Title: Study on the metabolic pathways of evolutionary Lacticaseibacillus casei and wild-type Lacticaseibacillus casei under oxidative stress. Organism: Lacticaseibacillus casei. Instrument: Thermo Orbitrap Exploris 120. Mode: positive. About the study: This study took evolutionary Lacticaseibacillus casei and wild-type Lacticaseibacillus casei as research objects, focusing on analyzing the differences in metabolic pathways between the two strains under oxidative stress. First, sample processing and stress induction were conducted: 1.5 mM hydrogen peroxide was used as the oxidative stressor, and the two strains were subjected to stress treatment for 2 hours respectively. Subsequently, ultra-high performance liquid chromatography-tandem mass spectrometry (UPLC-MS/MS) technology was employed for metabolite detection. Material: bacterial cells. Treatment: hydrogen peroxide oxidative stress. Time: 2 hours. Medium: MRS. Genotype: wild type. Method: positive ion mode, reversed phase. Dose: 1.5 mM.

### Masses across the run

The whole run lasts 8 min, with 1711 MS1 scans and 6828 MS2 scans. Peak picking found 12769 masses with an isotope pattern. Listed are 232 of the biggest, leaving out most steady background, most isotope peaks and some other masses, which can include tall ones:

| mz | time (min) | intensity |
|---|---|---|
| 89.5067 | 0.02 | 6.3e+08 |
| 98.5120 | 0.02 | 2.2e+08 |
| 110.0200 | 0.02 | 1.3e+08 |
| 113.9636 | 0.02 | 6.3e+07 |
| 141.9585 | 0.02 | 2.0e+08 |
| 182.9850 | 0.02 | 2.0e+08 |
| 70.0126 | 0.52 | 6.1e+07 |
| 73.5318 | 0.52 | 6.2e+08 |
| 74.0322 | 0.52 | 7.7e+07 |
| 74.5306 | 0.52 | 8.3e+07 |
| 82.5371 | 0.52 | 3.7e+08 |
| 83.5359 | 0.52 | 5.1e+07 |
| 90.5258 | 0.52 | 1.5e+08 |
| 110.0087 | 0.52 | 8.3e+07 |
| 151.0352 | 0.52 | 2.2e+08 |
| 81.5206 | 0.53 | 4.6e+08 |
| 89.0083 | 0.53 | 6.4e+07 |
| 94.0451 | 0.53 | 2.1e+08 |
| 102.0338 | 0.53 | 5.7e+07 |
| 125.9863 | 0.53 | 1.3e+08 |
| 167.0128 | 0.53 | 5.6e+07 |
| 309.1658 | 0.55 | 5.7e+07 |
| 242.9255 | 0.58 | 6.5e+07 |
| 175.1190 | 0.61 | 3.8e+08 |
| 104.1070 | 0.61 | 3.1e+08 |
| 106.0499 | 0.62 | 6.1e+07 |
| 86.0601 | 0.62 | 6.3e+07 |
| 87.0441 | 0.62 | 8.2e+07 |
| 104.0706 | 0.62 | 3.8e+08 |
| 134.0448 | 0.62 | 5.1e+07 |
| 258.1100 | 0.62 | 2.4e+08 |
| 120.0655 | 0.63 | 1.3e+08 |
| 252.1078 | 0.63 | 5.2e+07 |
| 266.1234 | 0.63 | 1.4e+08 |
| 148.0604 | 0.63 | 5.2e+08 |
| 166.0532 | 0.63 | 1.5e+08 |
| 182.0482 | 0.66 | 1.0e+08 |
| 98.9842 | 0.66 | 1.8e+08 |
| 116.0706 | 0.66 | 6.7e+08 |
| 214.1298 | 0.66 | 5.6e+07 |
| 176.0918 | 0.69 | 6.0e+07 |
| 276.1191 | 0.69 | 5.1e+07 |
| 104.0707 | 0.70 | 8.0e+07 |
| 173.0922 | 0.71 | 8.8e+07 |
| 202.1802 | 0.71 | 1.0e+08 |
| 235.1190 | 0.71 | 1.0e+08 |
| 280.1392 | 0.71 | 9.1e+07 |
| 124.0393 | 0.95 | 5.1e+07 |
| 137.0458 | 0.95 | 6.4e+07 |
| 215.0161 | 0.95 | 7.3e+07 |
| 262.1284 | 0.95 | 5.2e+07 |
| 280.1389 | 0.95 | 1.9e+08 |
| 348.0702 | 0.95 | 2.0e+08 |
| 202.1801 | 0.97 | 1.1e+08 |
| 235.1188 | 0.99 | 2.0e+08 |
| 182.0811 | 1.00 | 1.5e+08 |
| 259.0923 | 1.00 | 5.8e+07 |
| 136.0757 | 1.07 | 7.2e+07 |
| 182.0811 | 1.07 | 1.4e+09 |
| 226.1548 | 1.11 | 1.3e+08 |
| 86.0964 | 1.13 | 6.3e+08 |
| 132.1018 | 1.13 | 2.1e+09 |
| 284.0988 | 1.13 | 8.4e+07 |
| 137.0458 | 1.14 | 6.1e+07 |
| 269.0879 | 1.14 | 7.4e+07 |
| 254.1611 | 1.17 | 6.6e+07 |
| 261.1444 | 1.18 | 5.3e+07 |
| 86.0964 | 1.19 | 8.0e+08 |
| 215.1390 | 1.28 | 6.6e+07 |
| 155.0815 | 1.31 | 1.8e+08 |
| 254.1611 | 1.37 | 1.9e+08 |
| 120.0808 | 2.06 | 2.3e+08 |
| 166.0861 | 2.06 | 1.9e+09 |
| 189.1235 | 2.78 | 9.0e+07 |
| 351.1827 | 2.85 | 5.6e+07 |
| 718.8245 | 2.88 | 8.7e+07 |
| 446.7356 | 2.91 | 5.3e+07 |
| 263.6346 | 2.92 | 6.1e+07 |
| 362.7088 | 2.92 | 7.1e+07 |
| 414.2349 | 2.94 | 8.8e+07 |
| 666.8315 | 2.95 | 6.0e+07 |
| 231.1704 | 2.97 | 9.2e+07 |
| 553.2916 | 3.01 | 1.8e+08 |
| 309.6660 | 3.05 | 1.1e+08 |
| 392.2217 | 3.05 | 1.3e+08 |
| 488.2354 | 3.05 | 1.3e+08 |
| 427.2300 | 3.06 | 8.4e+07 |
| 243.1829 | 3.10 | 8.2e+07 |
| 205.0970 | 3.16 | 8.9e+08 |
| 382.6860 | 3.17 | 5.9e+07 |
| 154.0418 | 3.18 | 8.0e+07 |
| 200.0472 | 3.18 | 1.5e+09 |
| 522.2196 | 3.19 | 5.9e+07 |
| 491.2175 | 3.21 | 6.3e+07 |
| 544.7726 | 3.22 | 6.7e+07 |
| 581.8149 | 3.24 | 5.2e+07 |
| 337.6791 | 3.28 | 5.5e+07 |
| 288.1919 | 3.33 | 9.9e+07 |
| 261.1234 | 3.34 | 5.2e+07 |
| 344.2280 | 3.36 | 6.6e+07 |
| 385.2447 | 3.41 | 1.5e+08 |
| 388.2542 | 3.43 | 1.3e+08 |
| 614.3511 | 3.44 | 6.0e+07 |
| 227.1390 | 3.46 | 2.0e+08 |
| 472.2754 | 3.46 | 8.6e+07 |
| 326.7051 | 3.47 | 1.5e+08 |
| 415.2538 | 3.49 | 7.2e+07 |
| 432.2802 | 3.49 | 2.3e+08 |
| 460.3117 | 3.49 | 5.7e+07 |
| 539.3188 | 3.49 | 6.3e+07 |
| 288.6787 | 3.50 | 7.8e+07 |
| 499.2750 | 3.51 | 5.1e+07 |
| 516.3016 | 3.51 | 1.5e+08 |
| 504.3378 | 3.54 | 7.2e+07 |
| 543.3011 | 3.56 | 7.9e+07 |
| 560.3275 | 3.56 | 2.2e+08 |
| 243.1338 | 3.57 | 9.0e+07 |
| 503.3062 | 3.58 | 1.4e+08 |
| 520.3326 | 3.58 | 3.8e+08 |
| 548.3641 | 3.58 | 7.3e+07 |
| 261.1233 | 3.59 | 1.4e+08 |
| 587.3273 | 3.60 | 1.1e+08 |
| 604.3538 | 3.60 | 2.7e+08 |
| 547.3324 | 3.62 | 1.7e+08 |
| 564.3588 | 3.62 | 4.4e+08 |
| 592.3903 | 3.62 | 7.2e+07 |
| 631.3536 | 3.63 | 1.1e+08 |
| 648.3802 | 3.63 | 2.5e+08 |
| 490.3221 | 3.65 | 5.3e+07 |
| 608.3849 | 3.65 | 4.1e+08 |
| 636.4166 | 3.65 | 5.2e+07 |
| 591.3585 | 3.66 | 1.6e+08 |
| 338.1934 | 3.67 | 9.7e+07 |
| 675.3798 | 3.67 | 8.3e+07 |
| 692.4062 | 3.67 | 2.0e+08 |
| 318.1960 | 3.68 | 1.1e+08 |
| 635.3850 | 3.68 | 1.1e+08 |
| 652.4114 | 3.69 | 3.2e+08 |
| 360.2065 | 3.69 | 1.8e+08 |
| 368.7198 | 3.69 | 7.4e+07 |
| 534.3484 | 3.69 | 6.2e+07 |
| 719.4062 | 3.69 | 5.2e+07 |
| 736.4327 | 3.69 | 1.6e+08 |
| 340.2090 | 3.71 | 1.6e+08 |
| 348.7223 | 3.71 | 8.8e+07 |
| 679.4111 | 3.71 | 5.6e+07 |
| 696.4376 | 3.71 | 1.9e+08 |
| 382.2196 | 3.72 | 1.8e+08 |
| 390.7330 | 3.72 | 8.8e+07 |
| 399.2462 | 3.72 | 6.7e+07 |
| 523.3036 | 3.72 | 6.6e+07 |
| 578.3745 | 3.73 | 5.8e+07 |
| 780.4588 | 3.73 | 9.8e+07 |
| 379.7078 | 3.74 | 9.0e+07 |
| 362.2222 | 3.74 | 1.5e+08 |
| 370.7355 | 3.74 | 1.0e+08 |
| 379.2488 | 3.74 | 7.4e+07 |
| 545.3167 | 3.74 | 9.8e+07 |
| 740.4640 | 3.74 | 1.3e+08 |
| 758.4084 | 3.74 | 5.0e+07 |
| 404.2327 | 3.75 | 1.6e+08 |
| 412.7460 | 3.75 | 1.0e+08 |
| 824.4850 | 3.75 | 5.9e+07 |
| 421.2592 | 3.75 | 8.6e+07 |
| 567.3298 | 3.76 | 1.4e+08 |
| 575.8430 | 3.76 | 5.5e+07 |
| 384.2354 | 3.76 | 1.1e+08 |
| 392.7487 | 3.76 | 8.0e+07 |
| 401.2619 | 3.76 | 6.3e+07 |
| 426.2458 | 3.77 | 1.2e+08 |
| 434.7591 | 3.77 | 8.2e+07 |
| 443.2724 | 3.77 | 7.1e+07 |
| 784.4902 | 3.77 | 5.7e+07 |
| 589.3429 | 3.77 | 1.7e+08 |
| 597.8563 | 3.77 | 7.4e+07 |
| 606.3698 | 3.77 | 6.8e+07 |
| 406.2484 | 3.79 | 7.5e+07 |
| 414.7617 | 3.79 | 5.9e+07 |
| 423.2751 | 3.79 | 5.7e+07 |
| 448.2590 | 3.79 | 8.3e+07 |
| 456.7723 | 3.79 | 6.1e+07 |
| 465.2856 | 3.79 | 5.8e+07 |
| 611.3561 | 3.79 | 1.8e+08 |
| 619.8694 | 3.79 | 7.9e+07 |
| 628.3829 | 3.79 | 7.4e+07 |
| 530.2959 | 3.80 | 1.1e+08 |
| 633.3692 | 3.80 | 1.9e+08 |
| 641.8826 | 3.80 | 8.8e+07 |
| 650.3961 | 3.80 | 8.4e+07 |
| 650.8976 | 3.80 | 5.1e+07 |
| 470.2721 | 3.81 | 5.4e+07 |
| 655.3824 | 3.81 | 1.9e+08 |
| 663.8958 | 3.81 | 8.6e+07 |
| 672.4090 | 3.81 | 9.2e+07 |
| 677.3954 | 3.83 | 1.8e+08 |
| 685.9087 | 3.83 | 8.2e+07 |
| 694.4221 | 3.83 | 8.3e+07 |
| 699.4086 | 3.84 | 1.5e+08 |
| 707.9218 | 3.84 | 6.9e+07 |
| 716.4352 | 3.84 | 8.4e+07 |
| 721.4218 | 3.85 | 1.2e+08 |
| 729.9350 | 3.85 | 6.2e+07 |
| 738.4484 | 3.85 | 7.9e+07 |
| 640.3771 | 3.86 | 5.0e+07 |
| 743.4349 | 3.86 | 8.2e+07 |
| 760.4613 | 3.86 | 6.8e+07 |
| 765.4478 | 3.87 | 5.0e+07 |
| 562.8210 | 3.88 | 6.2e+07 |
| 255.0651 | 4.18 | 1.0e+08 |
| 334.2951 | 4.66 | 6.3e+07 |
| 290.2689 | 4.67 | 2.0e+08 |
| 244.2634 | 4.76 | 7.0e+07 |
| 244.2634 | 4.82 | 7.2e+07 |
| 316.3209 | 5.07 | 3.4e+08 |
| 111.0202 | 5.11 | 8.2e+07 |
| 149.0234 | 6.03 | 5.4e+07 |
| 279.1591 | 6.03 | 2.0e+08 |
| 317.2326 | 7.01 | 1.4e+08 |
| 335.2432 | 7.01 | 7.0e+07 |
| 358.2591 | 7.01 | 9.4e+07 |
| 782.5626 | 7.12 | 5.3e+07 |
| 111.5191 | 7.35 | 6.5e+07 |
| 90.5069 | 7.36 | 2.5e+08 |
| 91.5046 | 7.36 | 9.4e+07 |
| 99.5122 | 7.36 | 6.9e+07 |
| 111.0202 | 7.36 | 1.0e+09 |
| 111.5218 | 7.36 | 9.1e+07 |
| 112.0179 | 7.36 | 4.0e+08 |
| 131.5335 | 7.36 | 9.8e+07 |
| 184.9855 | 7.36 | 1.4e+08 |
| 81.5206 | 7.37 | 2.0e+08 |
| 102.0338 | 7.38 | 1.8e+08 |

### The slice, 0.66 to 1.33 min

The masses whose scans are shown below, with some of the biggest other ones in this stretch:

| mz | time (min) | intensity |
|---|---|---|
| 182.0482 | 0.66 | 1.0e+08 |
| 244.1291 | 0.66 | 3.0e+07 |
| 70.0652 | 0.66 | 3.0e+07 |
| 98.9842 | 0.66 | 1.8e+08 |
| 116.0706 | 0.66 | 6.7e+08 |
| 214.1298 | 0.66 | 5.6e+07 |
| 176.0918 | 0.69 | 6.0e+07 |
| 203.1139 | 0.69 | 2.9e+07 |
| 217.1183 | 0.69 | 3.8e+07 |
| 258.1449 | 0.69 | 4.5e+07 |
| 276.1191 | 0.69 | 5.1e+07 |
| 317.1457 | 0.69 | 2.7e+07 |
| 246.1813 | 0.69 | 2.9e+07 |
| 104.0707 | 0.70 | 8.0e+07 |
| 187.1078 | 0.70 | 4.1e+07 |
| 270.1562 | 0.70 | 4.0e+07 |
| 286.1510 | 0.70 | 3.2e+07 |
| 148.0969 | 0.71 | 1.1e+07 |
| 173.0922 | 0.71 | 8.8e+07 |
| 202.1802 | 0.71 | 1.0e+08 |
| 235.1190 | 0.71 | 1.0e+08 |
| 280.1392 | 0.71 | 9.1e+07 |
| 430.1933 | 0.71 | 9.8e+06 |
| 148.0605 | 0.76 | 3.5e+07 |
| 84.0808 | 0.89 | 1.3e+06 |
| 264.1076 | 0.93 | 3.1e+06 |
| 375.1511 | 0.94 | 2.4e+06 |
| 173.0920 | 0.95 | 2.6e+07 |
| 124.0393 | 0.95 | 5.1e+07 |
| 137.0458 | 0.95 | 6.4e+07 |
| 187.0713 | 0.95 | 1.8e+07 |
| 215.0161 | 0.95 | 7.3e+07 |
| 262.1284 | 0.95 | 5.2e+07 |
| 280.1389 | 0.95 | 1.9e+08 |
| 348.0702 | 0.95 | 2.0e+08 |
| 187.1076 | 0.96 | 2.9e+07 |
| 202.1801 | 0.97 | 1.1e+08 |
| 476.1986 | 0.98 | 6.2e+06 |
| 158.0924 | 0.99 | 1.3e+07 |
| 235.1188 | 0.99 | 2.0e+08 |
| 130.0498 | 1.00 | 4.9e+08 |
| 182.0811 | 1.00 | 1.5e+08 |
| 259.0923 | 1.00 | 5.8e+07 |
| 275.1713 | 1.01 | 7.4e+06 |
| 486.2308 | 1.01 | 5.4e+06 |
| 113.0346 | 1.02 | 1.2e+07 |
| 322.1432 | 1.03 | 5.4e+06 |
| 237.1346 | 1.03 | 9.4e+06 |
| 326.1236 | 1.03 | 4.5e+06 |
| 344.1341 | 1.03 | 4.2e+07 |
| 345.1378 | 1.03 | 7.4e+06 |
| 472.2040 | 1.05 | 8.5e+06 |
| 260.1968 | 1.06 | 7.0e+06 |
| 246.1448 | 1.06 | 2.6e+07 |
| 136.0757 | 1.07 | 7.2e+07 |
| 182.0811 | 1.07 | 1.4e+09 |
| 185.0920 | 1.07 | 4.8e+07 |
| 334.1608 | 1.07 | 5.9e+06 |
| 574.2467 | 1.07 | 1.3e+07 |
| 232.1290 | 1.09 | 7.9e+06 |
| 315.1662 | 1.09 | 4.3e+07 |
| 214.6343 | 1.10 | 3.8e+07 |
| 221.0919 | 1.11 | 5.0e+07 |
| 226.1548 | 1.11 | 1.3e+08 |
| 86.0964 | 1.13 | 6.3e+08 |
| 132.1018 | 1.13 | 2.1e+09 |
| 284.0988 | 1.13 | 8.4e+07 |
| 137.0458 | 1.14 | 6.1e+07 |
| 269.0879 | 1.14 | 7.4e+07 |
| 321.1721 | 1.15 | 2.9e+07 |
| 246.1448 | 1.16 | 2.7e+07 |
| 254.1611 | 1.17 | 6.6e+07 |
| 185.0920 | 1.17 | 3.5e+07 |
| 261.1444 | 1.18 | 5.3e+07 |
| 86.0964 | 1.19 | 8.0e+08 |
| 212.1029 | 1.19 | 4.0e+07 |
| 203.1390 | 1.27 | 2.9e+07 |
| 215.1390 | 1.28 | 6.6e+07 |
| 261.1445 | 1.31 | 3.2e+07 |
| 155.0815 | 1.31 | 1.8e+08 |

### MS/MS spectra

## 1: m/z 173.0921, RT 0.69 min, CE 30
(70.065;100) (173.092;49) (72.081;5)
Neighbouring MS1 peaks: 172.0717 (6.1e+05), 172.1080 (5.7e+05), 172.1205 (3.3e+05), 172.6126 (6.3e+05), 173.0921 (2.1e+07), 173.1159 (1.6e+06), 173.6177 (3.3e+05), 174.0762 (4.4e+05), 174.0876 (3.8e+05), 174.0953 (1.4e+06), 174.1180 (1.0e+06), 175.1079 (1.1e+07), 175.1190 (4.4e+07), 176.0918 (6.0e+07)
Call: Composition C7H13N2O3+; not identified further. Confidence 1.00.
Peak formulas, by exact mass: 70.065 = C4H8N+ | 72.081 = C4H10N+ | 173.092 = C7H13N2O3+ precursor

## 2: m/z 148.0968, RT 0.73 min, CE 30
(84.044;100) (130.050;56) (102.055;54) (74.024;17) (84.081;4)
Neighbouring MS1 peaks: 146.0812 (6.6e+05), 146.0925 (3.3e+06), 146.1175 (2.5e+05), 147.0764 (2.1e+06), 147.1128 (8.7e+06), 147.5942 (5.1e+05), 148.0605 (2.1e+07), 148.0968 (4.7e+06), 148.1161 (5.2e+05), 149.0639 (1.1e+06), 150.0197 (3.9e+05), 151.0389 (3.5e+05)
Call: Composition C6H14NO3+; not identified further. Confidence 1.00.
Peak formulas, by exact mass: 74.024 = C2H4NO2+ | 84.044 = C4H6NO+ | 84.081 = C5H10N+ | 102.055 = C4H8NO2+

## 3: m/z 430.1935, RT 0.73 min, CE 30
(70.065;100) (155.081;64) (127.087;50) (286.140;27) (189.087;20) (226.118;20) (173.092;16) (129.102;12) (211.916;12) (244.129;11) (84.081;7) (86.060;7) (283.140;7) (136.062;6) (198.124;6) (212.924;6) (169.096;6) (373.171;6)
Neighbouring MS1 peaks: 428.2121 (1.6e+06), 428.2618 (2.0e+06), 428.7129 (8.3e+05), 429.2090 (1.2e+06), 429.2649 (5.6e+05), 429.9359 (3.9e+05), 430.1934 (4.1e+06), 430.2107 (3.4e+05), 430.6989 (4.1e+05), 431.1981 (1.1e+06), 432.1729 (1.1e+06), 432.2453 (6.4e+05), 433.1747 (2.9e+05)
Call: Ion formula probably C17H28N5O8+. This spectrum alone may not be enough to confirm it. Confidence 0.81.
Peak formulas, by exact mass: 70.065 = C4H8N+ | 84.081 = C5H10N+ | 86.060 = C4H8NO+ | 127.087 = C6H11N2O+ | 129.102 = C6H13N2O+ | 136.062 = C5H6N5+ | 155.081 = C7H11N2O2+ | 169.096 = C8H13N2O2+ | 173.092 = C7H13N2O3+ | 189.087 = C7H13N2O4+ | 198.124 = C9H16N3O2+ | 226.118 = C10H16N3O3+ | 244.129 = C10H18N3O4+ | 283.140 = C12H19N4O4+ | 286.140 = C12H20N3O5+ | 373.171 = C15H25N4O7+

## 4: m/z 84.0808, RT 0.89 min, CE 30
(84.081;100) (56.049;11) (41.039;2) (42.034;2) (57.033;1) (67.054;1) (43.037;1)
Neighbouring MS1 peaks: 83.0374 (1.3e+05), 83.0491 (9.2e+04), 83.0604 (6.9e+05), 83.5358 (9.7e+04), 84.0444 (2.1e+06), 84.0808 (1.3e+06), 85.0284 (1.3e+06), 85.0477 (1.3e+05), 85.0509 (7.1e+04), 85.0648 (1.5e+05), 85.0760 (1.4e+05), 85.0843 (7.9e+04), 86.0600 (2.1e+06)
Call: Composition C5H10N+; not identified further. Confidence 0.99.
Peak formulas, by exact mass: 41.039 = C3H5+ | 42.034 = C2H4N+ | 56.049 = C3H6N+ | 67.054 = C5H7+ | 84.081 = C5H10N+ precursor
Candidates for C5H9N [M+H]+, with the chance of each: 5% 1-Piperideine, C1=NCCCC1 | 5% Pentanenitrile, CCCCC#N | 90% something else

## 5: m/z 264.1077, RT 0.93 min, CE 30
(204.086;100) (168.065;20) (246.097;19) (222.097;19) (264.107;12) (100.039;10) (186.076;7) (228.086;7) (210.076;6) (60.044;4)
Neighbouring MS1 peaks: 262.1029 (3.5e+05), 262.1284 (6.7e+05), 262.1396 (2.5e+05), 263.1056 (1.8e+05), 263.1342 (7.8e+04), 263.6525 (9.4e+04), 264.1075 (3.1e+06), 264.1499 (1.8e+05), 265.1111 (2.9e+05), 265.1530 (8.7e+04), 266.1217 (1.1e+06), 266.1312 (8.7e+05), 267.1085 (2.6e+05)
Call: Composition C10H18NO7+; not identified further. Confidence 0.98.
Peak formulas, by exact mass: 60.044 = C2H6NO+ | 100.039 = C4H6NO2+ | 168.065 = C8H10NO3+ | 186.076 = C8H12NO4+ | 204.086 = C8H14NO5+ | 210.076 = C10H12NO4+ | 222.097 = C8H16NO6+ | 228.086 = C10H14NO5+ | 246.097 = C10H16NO6+ | 264.107 = C10H18NO7+ precursor

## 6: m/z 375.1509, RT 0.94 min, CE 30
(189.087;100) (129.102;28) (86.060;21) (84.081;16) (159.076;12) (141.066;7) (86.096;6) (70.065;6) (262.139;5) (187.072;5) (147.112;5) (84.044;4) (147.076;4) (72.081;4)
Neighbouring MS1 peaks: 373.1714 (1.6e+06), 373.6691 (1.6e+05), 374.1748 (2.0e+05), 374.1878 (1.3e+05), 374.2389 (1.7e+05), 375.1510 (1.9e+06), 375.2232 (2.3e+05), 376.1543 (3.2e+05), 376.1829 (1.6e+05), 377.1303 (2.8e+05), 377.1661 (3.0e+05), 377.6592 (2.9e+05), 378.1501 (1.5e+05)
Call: Formula C14H22N4O8 ([M+H]+), rings plus double bonds: 6. No structure assigned.
Peak formulas, by exact mass: 70.065 = C4H8N+ | 72.081 = C4H10N+ | 84.044 = C4H6NO+ | 84.081 = C5H10N+ | 86.060 = C4H8NO+ | 86.096 = C5H12N+ | 129.102 = C6H13N2O+ | 141.066 = C6H9N2O2+ | 147.076 = C5H11N2O3+ | 147.112 = C6H15N2O2+ | 159.076 = C6H11N2O3+ | 187.072 = C7H11N2O4+ | 189.087 = C7H13N2O4+

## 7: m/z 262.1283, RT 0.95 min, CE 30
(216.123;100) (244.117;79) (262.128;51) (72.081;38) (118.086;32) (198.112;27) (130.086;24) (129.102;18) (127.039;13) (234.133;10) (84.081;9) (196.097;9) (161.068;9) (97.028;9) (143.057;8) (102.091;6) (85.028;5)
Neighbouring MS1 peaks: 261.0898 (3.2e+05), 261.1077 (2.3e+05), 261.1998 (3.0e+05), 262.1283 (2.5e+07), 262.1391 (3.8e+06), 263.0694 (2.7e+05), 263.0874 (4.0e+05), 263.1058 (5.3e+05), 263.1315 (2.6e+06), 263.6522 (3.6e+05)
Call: Composition C11H20NO6+; not identified further. Confidence 1.00. Class: Carboxylic acids and derivatives.
Peak formulas, by exact mass: 72.081 = C4H10N+ | 84.081 = C5H10N+ | 85.028 = C4H5O2+ | 97.028 = C5H5O2+ | 102.091 = C5H12NO+ | 118.086 = C5H12NO2+ | 127.039 = C6H7O3+ | 130.086 = C6H12NO2+ | 196.097 = C10H14NO3+ | 198.112 = C10H16NO3+ | 216.123 = C10H18NO4+ | 234.133 = C10H20NO5+ | 244.117 = C11H18NO5+ | 262.128 = C11H20NO6+ precursor

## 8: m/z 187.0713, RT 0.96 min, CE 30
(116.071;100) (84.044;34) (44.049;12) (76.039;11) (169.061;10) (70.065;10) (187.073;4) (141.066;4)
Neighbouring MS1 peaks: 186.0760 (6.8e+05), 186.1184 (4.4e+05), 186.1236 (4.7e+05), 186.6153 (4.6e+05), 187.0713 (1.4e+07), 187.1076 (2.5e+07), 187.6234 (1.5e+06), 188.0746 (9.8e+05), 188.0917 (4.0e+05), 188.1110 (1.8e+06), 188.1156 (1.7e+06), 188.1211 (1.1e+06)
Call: C7H11N2O4+; most likely C7H10N2O4 as [M+H]+. No structure assigned. Confidence 0.72. Class: Carboxylic acids and derivatives. The spectrum may be mixed.
Peak formulas, by exact mass: 44.049 = C2H6N+ | 70.065 = C4H8N+ | 76.039 = C2H6NO2+ | 84.044 = C4H6NO+ | 116.071 = C5H10NO2+ | 141.066 = C6H9N2O2+ | 169.061 = C7H9N2O3+ | 187.073 = C7H11N2O4+ precursor

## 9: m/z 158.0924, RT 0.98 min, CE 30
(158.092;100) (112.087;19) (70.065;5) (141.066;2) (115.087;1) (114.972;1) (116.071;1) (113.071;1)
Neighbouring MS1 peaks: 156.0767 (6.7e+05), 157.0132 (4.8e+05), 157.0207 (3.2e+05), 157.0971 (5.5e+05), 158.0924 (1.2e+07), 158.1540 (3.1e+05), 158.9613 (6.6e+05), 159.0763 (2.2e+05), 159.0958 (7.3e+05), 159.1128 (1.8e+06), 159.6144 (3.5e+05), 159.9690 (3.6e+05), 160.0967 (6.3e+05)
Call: Composition C6H12N3O2+; not identified further. Confidence 1.00. Class: Carboxylic acids and derivatives.
Peak formulas, by exact mass: 70.065 = C4H8N+ | 112.087 = C5H10N3+ | 113.071 = C5H9N2O+ | 115.087 = C5H11N2O+ | 116.071 = C5H10NO2+ | 141.066 = C6H9N2O2+ | 158.092 = C6H12N3O2+ precursor

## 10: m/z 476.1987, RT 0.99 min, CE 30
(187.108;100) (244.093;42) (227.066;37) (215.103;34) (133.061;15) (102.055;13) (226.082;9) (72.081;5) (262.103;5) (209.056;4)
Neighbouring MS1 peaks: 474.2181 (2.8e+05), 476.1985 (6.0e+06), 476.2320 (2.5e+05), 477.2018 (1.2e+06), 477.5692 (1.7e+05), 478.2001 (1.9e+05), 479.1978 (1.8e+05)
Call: C18H30N5O10+; most likely C18H29N5O10 as [M+H]+. No structure assigned. Confidence 0.98. Class: Polypeptides.
Peak formulas, by exact mass: 72.081 = C4H10N+ | 102.055 = C4H8NO2+ | 133.061 = C4H9N2O3+ | 187.108 = C8H15N2O3+ | 209.056 = C9H9N2O4+ | 215.103 = C9H15N2O4+ | 226.082 = C9H12N3O4+ | 227.066 = C9H11N2O5+ | 244.093 = C9H14N3O5+ | 262.103 = C9H16N3O6+
Candidates for C18H29N5O10 [M+H]+, with the chance of each: 20% CC(C)C(NC(=O)C(N)CC(=O)O)C(=O)NC(CCC(=O)O)C(=O)NC(CC(N)=O)C(=O)O (in silico) | 80% something else

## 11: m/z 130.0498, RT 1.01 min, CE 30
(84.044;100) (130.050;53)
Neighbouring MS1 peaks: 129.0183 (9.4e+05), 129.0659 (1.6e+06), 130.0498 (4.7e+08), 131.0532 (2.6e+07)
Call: Composition C5H8NO3+; not identified further. Confidence 1.00.
Peak formulas, by exact mass: 84.044 = C4H6NO+ | 130.050 = C5H8NO3+ precursor

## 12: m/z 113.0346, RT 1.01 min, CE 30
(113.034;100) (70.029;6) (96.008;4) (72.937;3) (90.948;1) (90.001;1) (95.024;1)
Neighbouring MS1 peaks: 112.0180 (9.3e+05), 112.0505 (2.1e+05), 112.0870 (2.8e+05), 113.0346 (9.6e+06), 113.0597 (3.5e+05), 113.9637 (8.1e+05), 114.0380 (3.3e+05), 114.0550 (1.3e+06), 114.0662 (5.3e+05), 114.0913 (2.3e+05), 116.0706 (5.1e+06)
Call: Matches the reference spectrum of Uracil. Formula C4H4N2O2, ion [M+H]+, structure O=c1cc[nH]c(=O)[nH]1. Compound class: Organoheterocyclic compounds > Diazines.
Peak formulas, by exact mass: 70.029 = C3H4NO+ | 95.024 = C4H3N2O+ | 96.008 = C4H2NO2+ | 113.034 = C4H5N2O2+ precursor

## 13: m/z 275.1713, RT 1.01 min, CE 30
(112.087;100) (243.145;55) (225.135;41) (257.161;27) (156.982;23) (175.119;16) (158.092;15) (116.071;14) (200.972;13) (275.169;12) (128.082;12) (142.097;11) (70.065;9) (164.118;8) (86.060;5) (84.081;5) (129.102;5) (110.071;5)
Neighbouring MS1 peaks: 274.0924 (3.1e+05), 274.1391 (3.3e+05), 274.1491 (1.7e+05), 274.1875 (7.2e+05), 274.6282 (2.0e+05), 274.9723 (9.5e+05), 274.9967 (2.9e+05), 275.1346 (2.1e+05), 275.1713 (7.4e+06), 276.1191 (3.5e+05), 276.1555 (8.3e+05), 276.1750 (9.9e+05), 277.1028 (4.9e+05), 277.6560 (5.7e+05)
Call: C11H23N4O4+; most likely C11H22N4O4 as [M+H]+. No structure assigned. Confidence 0.71. Class: Carboxylic acids and derivatives.
Peak formulas, by exact mass: 70.065 = C4H8N+ | 84.081 = C5H10N+ | 86.060 = C4H8NO+ | 110.071 = C5H8N3+ | 112.087 = C5H10N3+ | 116.071 = C5H10NO2+ | 128.082 = C5H10N3O+ | 129.102 = C6H13N2O+ | 142.097 = C6H12N3O+ | 158.092 = C6H12N3O2+ | 164.118 = C9H14N3+ | 175.119 = C6H15N4O2+ | 225.135 = C10H17N4O2+ | 243.145 = C10H19N4O3+ | 257.161 = C11H21N4O3+ | 275.169 = C11H23N4O4+ precursor

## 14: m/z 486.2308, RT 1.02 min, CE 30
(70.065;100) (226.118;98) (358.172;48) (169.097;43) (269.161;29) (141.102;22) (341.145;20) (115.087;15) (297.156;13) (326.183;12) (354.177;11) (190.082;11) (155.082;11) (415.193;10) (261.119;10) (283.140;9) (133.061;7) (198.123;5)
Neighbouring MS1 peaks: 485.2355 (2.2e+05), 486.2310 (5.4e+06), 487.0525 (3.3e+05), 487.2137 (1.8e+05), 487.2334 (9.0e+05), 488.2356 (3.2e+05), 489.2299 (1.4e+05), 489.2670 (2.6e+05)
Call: C19H32N7O8+; most likely C19H31N7O8 as [M+H]+. No structure assigned. Confidence 0.99. Class: Polypeptides.
Peak formulas, by exact mass: 70.065 = C4H8N+ | 115.087 = C5H11N2O+ | 133.061 = C4H9N2O3+ | 141.102 = C7H13N2O+ | 155.082 = C7H11N2O2+ | 169.097 = C8H13N2O2+ | 190.082 = C6H12N3O4+ | 198.123 = C9H16N3O2+ | 226.118 = C10H16N3O3+ | 261.119 = C9H17N4O5+ | 269.161 = C12H21N4O3+ | 283.140 = C12H19N4O4+ | 297.156 = C13H21N4O4+ | 326.183 = C14H24N5O4+ | 341.145 = C14H21N4O6+ | 354.177 = C15H24N5O5+ | 358.172 = C14H24N5O6+ | 415.193 = C16H27N6O7+
Candidates for C19H31N7O8 [M+H]+, with the chance of each: 11% CC(N)C(=O)NCC(=O)N1CCCC1C(=O)NC(C)C(=O)NCC(=O)NC(CC(N)=O)C(=O)O (in silico) | 89% something else

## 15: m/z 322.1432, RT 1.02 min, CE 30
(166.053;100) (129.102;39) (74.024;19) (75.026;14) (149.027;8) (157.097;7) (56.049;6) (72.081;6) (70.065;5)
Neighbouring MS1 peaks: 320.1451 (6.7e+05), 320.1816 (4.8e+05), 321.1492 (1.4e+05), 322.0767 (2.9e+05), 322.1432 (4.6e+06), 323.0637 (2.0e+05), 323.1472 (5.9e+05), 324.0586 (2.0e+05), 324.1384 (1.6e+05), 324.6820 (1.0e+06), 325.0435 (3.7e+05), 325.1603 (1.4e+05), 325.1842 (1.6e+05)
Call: C12H24N3O5S+; most likely C12H23N3O5S as [M+H]+. No structure assigned. Confidence 0.95. Class: Polypeptides.
Peak formulas, by exact mass: 56.049 = C3H6N+ | 70.065 = C4H8N+ | 72.081 = C4H10N+ | 74.024 = C2H4NO2+ | 75.026 = C3H7S+ | 129.102 = C6H13N2O+ | 149.027 = C5H9O3S+ | 157.097 = C7H13N2O2+ | 166.053 = C5H12NO3S+
Candidates for C12H23N3O5S [M+H]+, with the chance of each: 11% CC(C)C(NC(=O)CN)C(=O)NC(CCS(C)=O)C(=O)O (in silico) | 3% CC(C)C(N)C(=O)NCC(=O)NC(CCS(C)=O)C(=O)O (in silico) | 86% something else

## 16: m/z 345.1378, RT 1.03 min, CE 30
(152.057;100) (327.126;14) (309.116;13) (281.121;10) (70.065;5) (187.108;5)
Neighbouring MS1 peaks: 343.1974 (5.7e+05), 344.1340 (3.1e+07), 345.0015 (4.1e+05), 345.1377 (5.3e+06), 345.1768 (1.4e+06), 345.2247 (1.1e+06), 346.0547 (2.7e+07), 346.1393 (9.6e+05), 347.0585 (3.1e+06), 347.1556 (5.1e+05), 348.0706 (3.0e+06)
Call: Composition C15H22NO8+; not identified further. The selected precursor is its M+1 isotope peak.

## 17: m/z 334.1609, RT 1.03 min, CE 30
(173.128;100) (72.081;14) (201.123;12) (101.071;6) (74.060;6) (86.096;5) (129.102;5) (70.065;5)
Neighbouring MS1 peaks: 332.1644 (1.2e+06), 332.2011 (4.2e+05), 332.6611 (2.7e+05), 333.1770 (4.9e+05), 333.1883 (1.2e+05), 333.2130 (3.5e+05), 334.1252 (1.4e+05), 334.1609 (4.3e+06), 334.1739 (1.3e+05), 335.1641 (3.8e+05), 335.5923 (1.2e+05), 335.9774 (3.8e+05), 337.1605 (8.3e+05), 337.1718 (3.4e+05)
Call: C13H24N3O7+; most likely C13H23N3O7 as [M+H]+. No structure assigned. Confidence 1.00.
Peak formulas, by exact mass: 70.065 = C4H8N+ | 72.081 = C4H10N+ | 74.060 = C3H8NO+ | 86.096 = C5H12N+ | 101.071 = C4H9N2O+ | 129.102 = C6H13N2O+ | 173.128 = C8H17N2O2+ | 201.123 = C9H17N2O3+

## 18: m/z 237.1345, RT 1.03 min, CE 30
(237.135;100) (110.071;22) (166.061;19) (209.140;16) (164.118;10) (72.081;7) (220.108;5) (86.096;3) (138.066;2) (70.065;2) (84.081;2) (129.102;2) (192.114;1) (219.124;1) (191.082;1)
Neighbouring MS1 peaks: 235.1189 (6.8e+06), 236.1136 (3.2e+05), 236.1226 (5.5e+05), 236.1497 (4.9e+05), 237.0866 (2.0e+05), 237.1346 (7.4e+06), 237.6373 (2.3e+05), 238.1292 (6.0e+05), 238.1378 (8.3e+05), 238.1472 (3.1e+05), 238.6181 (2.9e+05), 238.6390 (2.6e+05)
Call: Composition C11H17N4O2+; not identified further. Confidence 1.00. Class: Carboxylic acids and derivatives.
Peak formulas, by exact mass: 70.065 = C4H8N+ | 72.081 = C4H10N+ | 84.081 = C5H10N+ | 86.096 = C5H12N+ | 110.071 = C5H8N3+ | 129.102 = C6H13N2O+ | 138.066 = C6H8N3O+ | 164.118 = C9H14N3+ | 166.061 = C7H8N3O2+ | 191.082 = C10H11N2O2+ | 192.114 = C10H14N3O+ | 209.140 = C10H17N4O+ | 219.124 = C11H15N4O+ | 220.108 = C11H14N3O2+ | 237.135 = C11H17N4O2+ precursor

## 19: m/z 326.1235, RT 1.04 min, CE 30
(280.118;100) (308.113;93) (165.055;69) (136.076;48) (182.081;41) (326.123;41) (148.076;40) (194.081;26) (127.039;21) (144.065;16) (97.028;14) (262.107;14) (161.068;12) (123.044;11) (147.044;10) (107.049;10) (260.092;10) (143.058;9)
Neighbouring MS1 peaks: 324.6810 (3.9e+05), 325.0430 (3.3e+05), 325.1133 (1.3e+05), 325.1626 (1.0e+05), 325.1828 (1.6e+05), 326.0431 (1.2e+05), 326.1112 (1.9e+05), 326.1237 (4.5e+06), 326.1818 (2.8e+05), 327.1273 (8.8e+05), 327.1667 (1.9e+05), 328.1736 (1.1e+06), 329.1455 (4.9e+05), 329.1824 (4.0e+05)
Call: Composition C15H20NO7+; not identified further. Confidence 1.00. Class: Carboxylic acids and derivatives.
Peak formulas, by exact mass: 97.028 = C5H5O2+ | 107.049 = C7H7O+ | 123.044 = C7H7O2+ | 127.039 = C6H7O3+ | 136.076 = C8H10NO+ | 144.065 = C6H10NO3+ | 147.044 = C9H7O2+ | 148.076 = C9H10NO+ | 165.055 = C9H9O3+ | 182.081 = C9H12NO3+ | 194.081 = C10H12NO3+ | 260.092 = C14H14NO4+ | 262.107 = C14H16NO4+ | 280.118 = C14H18NO5+ | 308.113 = C15H18NO6+ | 326.123 = C15H20NO7+ precursor

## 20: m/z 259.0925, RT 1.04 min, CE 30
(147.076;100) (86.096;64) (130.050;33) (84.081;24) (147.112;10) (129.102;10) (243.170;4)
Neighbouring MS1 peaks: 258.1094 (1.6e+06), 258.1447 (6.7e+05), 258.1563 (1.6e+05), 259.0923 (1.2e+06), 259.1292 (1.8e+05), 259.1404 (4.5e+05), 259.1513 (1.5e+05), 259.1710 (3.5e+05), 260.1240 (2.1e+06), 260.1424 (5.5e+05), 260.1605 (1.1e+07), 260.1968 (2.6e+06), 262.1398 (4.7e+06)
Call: C10H15N2O6+; most likely C10H14N2O6 as [M+H]+. No structure assigned. Confidence 0.73. Class: Carboxylic acids and derivatives.
Peak formulas, by exact mass: 84.081 = C5H10N+ | 86.096 = C5H12N+ | 129.102 = C6H13N2O+ | 130.050 = C5H8NO3+ | 147.076 = C5H11N2O3+
Candidates for C10H14N2O6 [M+H]+, with the chance of each: 16% NC(=O)CCC(NC(=O)C=CCC(=O)O)C(=O)O (in silico) | 84% something else

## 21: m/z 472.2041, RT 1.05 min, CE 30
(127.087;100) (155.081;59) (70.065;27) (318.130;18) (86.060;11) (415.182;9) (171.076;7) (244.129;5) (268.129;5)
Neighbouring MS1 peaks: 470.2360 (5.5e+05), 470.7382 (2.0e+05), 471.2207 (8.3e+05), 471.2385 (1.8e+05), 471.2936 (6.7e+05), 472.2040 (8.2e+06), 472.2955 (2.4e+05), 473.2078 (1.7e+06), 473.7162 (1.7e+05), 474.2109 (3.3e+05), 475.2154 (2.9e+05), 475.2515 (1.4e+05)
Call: C19H30N5O9+; most likely C19H29N5O9 as [M+H]+. No structure assigned. Confidence 0.99. Class: Polypeptides.
Peak formulas, by exact mass: 70.065 = C4H8N+ | 86.060 = C4H8NO+ | 127.087 = C6H11N2O+ | 155.081 = C7H11N2O2+ | 171.076 = C7H11N2O3+ | 244.129 = C10H18N3O4+ | 268.129 = C12H18N3O4+ | 318.130 = C12H20N3O7+ | 415.182 = C17H27N4O8+
Candidates for C19H29N5O9 [M+H]+, with the chance of each: 17% NCC(=O)N1CCCC1C(=O)N1CC(O)CC1C(=O)NCC(=O)NC(CCC(=O)O)C(=O)O (in silico) | 83% something else

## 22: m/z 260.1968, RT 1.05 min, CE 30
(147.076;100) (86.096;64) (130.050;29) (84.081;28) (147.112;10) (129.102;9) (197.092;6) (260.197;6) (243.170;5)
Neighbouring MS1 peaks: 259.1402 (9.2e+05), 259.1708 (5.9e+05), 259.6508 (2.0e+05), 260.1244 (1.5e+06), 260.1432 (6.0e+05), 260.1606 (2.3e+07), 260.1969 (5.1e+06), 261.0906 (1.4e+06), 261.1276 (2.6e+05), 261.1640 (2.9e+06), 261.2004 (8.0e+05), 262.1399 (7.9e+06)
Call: C12H26N3O3+; most likely C12H25N3O3 as [M+H]+. No structure assigned. Confidence 0.97. Class: Carboxylic acids and derivatives.
Peak formulas, by exact mass: 84.081 = C5H10N+ | 86.096 = C5H12N+ | 129.102 = C6H13N2O+ | 130.050 = C5H8NO3+ | 147.076 = C5H11N2O3+ | 147.112 = C6H15N2O2+ | 243.170 = C12H23N2O3+ | 260.197 = C12H26N3O3+ precursor

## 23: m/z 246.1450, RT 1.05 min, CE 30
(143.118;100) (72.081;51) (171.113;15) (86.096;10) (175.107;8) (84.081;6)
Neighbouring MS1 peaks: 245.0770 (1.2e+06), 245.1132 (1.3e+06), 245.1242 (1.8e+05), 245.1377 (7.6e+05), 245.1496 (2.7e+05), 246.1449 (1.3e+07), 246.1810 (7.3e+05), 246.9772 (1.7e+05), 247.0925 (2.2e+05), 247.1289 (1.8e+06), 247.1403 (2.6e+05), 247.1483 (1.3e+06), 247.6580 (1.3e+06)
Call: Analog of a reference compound (CCCC(=O)NC(CCC(N)=O)C(=O)O); mass difference +29.0265, +CH3N. That gives C10H19N3O4 ([M+H]+). Treat the relationship as a lead only.
Peak formulas, by exact mass: 72.081 = C4H10N+ | 84.081 = C5H10N+ | 143.118 = C7H15N2O+ | 171.113 = C8H15N2O2+

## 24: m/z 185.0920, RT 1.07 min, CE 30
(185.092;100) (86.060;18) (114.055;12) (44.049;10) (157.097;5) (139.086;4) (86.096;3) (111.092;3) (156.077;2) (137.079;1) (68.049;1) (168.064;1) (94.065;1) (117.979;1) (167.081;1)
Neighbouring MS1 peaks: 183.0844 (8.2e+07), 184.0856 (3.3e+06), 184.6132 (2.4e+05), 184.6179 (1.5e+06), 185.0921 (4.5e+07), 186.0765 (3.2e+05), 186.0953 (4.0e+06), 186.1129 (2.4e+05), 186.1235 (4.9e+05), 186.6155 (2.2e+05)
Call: Composition C8H13N2O3+; not identified further. Confidence 1.00. Class: Carboxylic acids and derivatives.
Peak formulas, by exact mass: 44.049 = C2H6N+ | 68.049 = C4H6N+ | 86.060 = C4H8NO+ | 86.096 = C5H12N+ | 94.065 = C6H8N+ | 111.092 = C6H11N2+ | 114.055 = C5H8NO2+ | 139.086 = C7H11N2O+ | 157.097 = C7H13N2O2+ | 167.081 = C8H11N2O2+ | 185.092 = C8H13N2O3+ precursor
Candidates for C8H12N2O3 [M+H]+, with the chance of each: 16% S,R,R-cyclo(Ala, OHPro), CC1N=C(O)C2CC(O)CN2C1=O | 84% something else

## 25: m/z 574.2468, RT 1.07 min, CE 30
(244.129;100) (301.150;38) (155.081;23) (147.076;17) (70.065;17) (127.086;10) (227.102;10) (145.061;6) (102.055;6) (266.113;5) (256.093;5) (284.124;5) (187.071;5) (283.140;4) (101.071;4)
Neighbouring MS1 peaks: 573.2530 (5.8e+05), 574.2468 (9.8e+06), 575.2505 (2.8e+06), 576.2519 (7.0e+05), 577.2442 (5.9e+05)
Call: C22H36N7O11+; most likely C22H35N7O11 as [M+H]+. No structure assigned. Confidence 0.98. Class: Polypeptides.
Peak formulas, by exact mass: 70.065 = C4H8N+ | 101.071 = C4H9N2O+ | 102.055 = C4H8NO2+ | 127.086 = C6H11N2O+ | 145.061 = C5H9N2O3+ | 147.076 = C5H11N2O3+ | 155.081 = C7H11N2O2+ | 187.071 = C7H11N2O4+ | 227.102 = C10H15N2O4+ | 244.129 = C10H18N3O4+ | 256.093 = C10H14N3O5+ | 266.113 = C12H16N3O4+ | 283.140 = C12H19N4O4+ | 284.124 = C12H18N3O5+ | 301.150 = C12H21N4O5+
Candidates for C22H35N7O11 [M+H]+, with the chance of each: 10% NCC(=O)NC(CO)C(=O)NC(CCC(=O)O)C(=O)NCC(=O)N1CCCC1C(=O)NC(CCC(N)=O)C(=O)O (in silico) | 90% something else

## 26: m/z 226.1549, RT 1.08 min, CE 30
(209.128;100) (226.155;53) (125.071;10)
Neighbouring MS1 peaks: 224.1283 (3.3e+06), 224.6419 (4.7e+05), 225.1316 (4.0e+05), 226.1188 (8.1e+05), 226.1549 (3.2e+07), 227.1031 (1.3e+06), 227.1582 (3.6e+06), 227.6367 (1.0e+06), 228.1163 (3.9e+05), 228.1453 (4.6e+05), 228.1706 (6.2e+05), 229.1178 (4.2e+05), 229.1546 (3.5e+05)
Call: Composition C11H20N3O2+; not identified further. Confidence 0.99. Class: Carboxylic acids and derivatives. May be an in-source fragment.
Peak formulas, by exact mass: 125.071 = C6H9N2O+ | 209.128 = C11H17N2O2+ | 226.155 = C11H20N3O2+ precursor

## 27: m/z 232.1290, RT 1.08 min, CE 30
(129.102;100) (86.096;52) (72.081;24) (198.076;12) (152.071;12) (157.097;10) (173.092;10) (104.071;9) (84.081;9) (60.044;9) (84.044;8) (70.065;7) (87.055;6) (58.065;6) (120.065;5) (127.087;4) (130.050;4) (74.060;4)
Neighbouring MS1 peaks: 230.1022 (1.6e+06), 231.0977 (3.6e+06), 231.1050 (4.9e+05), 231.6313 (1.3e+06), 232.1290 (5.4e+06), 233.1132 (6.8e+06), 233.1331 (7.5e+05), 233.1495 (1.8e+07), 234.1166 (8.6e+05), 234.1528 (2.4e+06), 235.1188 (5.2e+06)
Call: C9H18N3O4+; most likely C9H17N3O4 as [M+H]+. No structure assigned. Confidence 0.99. Class: Carboxylic acids and derivatives.
Peak formulas, by exact mass: 58.065 = C3H8N+ | 60.044 = C2H6NO+ | 70.065 = C4H8N+ | 72.081 = C4H10N+ | 74.060 = C3H8NO+ | 84.044 = C4H6NO+ | 84.081 = C5H10N+ | 86.096 = C5H12N+ | 87.055 = C3H7N2O+ | 104.071 = C4H10NO2+ | 120.065 = C4H10NO3+ | 127.087 = C6H11N2O+ | 129.102 = C6H13N2O+ | 130.050 = C5H8NO3+ | 152.071 = C8H10NO2+ | 157.097 = C7H13N2O2+ | 173.092 = C7H13N2O3+

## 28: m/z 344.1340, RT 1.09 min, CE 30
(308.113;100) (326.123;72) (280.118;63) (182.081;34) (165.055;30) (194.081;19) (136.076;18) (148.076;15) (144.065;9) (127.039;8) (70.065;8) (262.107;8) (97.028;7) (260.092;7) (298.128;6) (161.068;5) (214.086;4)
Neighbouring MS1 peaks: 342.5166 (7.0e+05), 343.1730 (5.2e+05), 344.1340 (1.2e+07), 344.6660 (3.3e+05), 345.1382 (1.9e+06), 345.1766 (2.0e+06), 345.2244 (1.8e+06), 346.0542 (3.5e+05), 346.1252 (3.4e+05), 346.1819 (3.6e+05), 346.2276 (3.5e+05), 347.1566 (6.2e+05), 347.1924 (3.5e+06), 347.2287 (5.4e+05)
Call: Likely N-Fructosyl tyrosine, O=C(O)C(Cc1ccc(O)cc1)NCC1(O)OC(CO)C(O)C1O or a close isomer (C15H21NO8, [M+H]+). Confidence 0.88. Class: Carboxylic acids and derivatives.
Peak formulas, by exact mass: 70.065 = C4H8N+ | 97.028 = C5H5O2+ | 127.039 = C6H7O3+ | 136.076 = C8H10NO+ | 144.065 = C6H10NO3+ | 148.076 = C9H10NO+ | 165.055 = C9H9O3+ | 182.081 = C9H12NO3+ | 194.081 = C10H12NO3+ | 214.086 = C13H12NO2+ | 260.092 = C14H14NO4+ | 262.107 = C14H16NO4+ | 280.118 = C14H18NO5+ | 298.128 = C14H20NO6+ | 308.113 = C15H18NO6+ | 326.123 = C15H20NO7+
Candidates for C15H21NO8 [M+H]+, with the chance of each: 27% N-Fructosyl tyrosine, O=C(O)C(Cc1ccc(O)cc1)NCC1(O)OC(CO)C(O)C1O | 15% N-(1-deoxy-fructopyranos-1-yl)-tyrosine betaine, O=C(O)C(Cc1ccc(O)cc1)NCC1(O)OCC(O)C(O)C1O | 3% O=C(O)C(Cc1ccc(O)cc1)NCC(=O)C(O)C(O)C(O)CO | 55% something else

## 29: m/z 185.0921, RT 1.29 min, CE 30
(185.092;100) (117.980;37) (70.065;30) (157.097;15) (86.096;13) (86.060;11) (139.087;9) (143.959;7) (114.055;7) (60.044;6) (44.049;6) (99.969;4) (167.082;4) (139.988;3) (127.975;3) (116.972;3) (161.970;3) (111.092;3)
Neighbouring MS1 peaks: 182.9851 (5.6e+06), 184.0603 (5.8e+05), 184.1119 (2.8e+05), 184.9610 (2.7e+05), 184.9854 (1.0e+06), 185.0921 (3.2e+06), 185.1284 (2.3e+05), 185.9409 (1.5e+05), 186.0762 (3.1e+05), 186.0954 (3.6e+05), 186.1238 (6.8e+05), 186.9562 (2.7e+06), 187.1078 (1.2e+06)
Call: C8H13N2O3+; most likely C8H12N2O3 as [M+H]+. No structure assigned. Confidence 0.72.
Peak formulas, by exact mass: 44.049 = C2H6N+ | 60.044 = C2H6NO+ | 70.065 = C4H8N+ | 86.060 = C4H8NO+ | 86.096 = C5H12N+ | 111.092 = C6H11N2+ | 114.055 = C5H8NO2+ | 139.087 = C7H11N2O+ | 157.097 = C7H13N2O2+ | 167.082 = C8H11N2O2+ | 185.092 = C8H13N2O3+ precursor
Candidates for C8H12N2O3 [M+H]+, with the chance of each: 26% S,R,R-cyclo(Ala, OHPro), CC1N=C(O)C2CC(O)CN2C1=O | 6% O=C1NC(CO)C(=O)N2CCCC12 | 68% something else

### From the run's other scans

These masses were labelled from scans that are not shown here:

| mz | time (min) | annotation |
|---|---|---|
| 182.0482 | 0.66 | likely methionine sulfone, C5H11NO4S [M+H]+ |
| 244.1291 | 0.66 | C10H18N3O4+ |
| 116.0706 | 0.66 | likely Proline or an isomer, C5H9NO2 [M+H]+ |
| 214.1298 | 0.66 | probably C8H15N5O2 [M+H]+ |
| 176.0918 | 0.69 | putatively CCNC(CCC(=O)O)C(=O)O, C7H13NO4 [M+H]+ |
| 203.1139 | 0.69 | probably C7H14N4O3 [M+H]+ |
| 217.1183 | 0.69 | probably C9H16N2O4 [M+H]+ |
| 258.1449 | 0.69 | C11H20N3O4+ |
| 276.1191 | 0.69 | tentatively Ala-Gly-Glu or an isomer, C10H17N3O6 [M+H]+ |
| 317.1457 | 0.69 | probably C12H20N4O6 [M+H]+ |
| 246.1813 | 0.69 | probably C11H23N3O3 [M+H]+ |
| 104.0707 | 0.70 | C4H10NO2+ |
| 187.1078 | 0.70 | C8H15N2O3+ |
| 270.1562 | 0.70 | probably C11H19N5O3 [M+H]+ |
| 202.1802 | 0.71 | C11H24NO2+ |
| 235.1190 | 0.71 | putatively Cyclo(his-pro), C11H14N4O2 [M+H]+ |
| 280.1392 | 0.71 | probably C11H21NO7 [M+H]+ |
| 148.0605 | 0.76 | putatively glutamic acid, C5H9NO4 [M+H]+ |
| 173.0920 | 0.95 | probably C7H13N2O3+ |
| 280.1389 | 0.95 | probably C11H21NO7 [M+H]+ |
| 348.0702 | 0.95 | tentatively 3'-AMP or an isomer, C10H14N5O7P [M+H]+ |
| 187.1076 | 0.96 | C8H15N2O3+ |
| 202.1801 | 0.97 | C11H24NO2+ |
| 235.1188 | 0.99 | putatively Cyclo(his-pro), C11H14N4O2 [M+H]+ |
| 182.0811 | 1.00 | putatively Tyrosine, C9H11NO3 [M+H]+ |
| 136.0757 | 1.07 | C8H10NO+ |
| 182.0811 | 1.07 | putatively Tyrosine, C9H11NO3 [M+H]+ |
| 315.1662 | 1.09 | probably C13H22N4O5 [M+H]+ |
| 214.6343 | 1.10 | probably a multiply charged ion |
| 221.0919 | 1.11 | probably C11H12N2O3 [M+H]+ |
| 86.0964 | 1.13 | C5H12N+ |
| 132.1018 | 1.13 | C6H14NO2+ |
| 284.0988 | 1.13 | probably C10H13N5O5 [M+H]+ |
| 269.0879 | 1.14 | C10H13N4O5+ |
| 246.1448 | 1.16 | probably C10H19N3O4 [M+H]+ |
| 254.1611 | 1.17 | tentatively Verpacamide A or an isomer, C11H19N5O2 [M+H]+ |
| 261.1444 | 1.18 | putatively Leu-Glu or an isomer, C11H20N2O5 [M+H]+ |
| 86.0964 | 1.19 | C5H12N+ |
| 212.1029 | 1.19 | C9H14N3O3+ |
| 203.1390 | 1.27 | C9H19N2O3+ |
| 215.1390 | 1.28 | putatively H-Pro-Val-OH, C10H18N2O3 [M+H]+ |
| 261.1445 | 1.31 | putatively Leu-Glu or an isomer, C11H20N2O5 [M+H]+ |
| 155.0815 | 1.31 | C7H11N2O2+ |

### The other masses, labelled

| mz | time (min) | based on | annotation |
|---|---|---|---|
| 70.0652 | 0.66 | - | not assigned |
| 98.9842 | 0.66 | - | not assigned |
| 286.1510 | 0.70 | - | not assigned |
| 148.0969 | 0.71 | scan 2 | C6H14NO3+ |
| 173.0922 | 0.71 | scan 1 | C7H13N2O3+ |
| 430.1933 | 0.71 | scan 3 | tentatively C17H28N5O8+ |
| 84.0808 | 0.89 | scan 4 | C5H10N+ |
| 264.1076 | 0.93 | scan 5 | C10H18NO7+ |
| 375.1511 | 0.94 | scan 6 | probably C14H22N4O8 [M+H]+ |
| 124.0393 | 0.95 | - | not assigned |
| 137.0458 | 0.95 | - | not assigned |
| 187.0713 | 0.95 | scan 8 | probably C7H10N2O4 [M+H]+ (the spectrum may be mixed) |
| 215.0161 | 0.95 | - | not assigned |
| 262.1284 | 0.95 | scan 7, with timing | probably [M+H-H2O]+ of the molecule that gives 280.1389 (C11H21NO7) |
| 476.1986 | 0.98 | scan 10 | probably C18H29N5O10 [M+H]+ |
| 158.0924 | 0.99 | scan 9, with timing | C6H12N3O2+, probably an in-source fragment of the molecule that gives 275.1713 (C11H22N4O4) |
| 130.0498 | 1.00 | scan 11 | C5H8NO3+ |
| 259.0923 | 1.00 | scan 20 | probably C10H14N2O6 [M+H]+ |
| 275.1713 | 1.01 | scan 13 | probably C11H22N4O4 [M+H]+ |
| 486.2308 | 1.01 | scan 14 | probably C19H31N7O8 [M+H]+ |
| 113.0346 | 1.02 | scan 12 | putatively Uracil, C4H4N2O2 [M+H]+ |
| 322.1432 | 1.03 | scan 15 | probably C12H23N3O5S [M+H]+ |
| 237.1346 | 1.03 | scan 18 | C11H17N4O2+ |
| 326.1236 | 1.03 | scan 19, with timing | probably [M+H-H2O]+ of the molecule that gives 344.1341 (likely N-Fructosyl tyrosine or an isomer) |
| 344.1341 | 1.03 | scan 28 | likely N-Fructosyl tyrosine or an isomer, C15H21NO8 [M+H]+ |
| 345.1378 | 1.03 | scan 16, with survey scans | probably an isotope peak of 344.1341 |
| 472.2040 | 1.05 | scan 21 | probably C19H29N5O9 [M+H]+ |
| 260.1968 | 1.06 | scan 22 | probably C12H25N3O3 [M+H]+ |
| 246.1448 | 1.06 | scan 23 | probably C10H19N3O4 [M+H]+ |
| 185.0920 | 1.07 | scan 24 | C8H13N2O3+ |
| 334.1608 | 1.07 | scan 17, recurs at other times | probably C13H23N3O7 [M+H]+ (perhaps background, or a peak's tail) |
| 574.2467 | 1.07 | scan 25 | probably C22H35N7O11 [M+H]+ |
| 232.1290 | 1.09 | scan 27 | probably C9H17N3O4 [M+H]+ |
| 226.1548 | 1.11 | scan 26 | C11H20N3O2+ |
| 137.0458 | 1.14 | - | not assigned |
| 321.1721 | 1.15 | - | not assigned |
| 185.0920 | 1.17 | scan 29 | probably C8H12N2O3 [M+H]+ |

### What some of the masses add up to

- At 0.95 min, 2 masses probably come from one molecule, C11H21NO7: 280.1389 [M+H]+ and 262.1284 [M+H-H2O]+.
- At 1.01 min, 2 masses probably come from one molecule, C11H22N4O4: 275.1713 [M+H]+ and 158.0924 fragment.
- At 1.03 min, 2 masses probably come from one molecule, likely N-Fructosyl tyrosine or an isomer (C15H21NO8): 344.1341 [M+H]+ and 326.1236 [M+H-H2O]+.